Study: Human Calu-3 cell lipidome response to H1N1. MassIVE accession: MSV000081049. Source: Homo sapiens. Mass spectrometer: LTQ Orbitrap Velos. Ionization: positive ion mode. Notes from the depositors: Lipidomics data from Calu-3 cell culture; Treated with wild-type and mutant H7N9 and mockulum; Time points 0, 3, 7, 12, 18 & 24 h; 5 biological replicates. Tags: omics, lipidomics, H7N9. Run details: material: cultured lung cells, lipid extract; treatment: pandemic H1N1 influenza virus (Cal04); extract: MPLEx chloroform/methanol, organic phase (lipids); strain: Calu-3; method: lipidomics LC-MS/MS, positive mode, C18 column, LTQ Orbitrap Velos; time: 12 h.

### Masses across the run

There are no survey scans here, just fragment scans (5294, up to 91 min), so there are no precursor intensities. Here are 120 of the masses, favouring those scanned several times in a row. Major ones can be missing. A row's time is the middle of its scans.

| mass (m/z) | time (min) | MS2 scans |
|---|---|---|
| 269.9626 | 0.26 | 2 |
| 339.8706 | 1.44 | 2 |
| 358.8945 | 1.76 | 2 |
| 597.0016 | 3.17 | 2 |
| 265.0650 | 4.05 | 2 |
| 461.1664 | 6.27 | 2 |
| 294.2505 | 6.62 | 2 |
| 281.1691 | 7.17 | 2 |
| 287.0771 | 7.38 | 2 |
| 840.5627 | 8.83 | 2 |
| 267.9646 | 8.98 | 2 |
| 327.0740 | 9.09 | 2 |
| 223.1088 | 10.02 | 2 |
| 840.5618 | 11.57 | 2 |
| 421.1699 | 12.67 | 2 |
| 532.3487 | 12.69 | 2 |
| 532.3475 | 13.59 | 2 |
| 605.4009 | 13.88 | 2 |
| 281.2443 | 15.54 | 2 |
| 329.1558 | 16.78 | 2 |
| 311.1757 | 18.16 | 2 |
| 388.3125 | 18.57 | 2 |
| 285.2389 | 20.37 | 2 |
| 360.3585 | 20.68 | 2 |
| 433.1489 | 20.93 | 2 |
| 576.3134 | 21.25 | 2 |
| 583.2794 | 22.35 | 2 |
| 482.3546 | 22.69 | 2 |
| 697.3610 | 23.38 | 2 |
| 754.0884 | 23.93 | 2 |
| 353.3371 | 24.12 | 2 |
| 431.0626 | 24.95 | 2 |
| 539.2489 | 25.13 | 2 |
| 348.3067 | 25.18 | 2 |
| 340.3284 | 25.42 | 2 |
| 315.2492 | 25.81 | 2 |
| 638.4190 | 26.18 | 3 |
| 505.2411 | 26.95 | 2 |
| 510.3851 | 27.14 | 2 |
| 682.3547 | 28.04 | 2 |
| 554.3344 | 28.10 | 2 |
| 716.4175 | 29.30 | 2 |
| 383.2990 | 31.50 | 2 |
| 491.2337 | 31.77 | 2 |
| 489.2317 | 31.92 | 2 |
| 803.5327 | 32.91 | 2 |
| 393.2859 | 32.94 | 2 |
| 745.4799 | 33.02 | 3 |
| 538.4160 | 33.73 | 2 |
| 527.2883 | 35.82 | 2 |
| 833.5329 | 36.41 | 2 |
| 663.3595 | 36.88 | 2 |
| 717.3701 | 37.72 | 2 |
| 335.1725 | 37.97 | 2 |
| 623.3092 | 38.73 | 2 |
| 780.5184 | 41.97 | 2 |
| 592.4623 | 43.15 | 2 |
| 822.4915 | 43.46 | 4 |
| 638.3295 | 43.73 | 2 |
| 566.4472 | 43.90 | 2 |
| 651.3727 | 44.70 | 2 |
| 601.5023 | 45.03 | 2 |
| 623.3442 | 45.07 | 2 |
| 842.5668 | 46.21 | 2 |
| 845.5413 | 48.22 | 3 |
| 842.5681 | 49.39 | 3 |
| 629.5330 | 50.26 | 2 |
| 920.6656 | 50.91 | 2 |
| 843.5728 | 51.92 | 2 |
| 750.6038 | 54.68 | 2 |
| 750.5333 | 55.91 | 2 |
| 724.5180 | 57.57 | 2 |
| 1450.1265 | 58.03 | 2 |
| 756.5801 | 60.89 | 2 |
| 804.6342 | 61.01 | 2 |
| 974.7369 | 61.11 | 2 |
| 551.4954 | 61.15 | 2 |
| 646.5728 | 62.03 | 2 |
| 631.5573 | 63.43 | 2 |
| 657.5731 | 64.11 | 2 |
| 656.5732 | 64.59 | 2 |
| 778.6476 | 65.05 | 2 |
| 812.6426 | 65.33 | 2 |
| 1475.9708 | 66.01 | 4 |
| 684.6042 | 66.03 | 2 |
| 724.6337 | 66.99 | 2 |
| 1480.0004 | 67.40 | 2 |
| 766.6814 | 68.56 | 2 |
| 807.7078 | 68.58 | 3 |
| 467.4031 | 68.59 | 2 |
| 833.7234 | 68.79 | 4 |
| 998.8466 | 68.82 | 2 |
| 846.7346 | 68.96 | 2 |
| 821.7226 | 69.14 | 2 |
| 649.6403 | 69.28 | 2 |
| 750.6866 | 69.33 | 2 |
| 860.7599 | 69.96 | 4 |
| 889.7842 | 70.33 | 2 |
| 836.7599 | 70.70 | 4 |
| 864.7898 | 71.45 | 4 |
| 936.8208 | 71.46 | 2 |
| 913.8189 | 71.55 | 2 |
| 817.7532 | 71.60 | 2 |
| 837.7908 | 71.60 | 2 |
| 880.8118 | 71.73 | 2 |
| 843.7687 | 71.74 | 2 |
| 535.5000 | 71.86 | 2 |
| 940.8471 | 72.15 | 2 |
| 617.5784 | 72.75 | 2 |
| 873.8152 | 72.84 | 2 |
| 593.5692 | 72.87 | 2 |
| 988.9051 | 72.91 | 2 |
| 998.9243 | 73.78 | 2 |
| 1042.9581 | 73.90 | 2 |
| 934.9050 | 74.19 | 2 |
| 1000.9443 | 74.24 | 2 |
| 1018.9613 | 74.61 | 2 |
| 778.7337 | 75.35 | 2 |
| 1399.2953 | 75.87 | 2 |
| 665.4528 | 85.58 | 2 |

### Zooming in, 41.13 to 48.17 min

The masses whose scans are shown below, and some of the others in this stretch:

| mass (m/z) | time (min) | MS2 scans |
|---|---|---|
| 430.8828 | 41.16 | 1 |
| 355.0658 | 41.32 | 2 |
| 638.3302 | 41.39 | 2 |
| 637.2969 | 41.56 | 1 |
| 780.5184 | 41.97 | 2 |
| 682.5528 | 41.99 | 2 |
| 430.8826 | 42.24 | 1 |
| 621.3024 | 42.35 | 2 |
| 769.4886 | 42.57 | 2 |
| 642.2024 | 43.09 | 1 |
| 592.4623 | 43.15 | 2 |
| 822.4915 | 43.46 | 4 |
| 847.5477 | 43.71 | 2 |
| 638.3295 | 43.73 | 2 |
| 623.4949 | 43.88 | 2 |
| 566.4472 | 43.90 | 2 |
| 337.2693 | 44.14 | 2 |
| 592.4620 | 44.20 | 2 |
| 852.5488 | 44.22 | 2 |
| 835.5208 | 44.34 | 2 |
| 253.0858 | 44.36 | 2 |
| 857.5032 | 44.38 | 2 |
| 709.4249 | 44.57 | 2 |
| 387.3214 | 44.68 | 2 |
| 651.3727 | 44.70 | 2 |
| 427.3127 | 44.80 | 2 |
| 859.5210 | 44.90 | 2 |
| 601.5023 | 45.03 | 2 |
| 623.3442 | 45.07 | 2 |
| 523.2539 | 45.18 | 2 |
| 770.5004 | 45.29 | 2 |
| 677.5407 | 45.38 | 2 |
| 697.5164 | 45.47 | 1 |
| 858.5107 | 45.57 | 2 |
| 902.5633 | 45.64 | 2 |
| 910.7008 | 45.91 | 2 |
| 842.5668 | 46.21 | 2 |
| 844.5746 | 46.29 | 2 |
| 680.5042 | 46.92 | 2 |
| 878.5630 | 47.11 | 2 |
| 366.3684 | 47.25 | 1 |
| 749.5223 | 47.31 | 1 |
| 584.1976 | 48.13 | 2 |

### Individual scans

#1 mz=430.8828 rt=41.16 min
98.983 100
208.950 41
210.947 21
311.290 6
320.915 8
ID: Likely inorganic or metal-containing ion. Confidence 0.80.

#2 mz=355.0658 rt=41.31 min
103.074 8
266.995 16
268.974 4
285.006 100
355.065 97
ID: Likely siloxane background ion. Confidence 0.95.

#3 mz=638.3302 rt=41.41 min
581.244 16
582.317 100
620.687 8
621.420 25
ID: Ranked ion formulas (unconfirmed): C29H53NO12P+ 0.10.

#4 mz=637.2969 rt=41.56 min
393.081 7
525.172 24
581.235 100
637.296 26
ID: Neutral losses: C4H8 to 581.235. Ranked ion formulas (unconfirmed): C34H46NaO10+ 0.33; C31H45N2O12+ 0.16.

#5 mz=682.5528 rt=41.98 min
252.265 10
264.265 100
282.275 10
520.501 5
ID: Likely inorganic or metal-containing ion. This scan alone may not settle the call. Confidence 0.77.

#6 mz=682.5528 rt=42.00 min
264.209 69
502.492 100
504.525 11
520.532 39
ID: Likely inorganic or metal-containing ion. This scan alone may not settle the call. Confidence 0.74.

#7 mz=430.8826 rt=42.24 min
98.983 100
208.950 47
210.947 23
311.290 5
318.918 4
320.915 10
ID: Likely inorganic or metal-containing ion. Confidence 0.80.

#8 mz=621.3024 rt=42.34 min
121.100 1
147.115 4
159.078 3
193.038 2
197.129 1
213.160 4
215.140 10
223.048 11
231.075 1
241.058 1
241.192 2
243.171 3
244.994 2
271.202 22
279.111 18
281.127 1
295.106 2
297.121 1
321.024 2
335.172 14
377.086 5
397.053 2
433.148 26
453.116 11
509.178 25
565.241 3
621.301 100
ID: Neutral losses: C4H8 to 565.241. Ranked ion formulas (unconfirmed): C31H45N2O11+ 0.09.

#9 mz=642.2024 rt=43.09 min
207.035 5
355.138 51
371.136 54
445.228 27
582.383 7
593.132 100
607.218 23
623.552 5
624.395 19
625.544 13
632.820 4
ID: Best ion formula, uncertain: C28H36NO16+. This scan alone may not settle the call.

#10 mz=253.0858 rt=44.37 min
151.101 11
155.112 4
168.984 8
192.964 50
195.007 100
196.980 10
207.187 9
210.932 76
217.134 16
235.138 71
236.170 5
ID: Best ion formula, uncertain: C16H13O3+. Much of the strong signal is not assigned to this ion.

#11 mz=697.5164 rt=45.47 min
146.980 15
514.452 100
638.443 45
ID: Neutral losses: C3H9N to 638.443. Ranked ion formulas (unconfirmed): C42H69N2O6+ 0.18.

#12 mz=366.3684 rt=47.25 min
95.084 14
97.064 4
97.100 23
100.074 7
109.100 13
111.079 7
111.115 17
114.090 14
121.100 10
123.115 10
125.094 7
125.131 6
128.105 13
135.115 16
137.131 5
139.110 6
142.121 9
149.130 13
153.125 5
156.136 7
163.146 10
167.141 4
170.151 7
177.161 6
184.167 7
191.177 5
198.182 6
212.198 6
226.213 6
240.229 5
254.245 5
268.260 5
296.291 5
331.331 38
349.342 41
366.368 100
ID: Neutral losses: NH3 to 349.342, H2O + NH3 to 331.331.

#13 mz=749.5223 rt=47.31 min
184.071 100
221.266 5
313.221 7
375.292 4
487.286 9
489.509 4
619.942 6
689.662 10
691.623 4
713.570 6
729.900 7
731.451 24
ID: Best ion formula, uncertain: C42H74N2O7P+.

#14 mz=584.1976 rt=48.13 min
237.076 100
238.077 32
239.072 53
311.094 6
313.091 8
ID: Best ion formula, uncertain: C26H34NO14+. This scan alone may not settle the call. Confidence 0.75.
Annotated peaks:
  313.091 C14H17O8+
  237.076 C12H13O5+

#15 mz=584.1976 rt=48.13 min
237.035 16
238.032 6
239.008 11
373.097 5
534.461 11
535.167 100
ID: Best ion formula, uncertain: C26H34NO14+. This scan alone may not settle the call. Confidence 0.75.
Annotated peaks:
  535.167 C25H29NO12+•
  373.097 C12H21O13+

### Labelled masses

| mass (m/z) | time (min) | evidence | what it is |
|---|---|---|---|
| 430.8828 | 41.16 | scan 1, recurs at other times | probably an inorganic or metal-containing ion (perhaps background, or a peak's tail) |
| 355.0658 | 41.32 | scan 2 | probably a siloxane background ion |
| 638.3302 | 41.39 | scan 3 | no label |
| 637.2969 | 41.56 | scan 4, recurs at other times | no label (perhaps background, or a peak's tail) |
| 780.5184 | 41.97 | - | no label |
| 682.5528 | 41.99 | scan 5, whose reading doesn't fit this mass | no label |
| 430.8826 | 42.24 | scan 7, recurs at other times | probably an inorganic or metal-containing ion (perhaps background, or a peak's tail) |
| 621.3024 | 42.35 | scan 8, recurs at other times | no label (perhaps background, or a peak's tail) |
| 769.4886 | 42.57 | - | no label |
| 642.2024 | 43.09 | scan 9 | tentatively C28H36NO16+ |
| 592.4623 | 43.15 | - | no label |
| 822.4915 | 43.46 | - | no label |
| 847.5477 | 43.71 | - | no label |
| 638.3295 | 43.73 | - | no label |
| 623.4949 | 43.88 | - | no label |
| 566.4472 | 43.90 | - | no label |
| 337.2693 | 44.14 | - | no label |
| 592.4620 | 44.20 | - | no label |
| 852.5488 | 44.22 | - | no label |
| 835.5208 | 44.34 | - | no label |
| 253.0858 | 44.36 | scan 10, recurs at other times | tentatively C16H13O3+ (the spectrum may be mixed) (perhaps background, or a peak's tail) |
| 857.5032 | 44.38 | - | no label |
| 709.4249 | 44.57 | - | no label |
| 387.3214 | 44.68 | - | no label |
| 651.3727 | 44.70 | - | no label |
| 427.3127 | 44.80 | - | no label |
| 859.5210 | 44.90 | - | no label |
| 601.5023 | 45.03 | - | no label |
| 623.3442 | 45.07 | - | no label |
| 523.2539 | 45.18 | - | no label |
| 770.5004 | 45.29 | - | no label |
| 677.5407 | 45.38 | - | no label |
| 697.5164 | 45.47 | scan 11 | no label |
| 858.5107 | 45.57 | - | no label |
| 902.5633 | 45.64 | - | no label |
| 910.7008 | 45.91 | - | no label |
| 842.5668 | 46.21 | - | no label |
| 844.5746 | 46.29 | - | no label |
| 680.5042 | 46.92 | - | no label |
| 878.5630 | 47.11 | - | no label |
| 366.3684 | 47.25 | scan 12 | no label |
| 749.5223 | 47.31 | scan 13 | tentatively C42H74N2O7P+ |
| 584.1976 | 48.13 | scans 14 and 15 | tentatively C26H34NO14+ |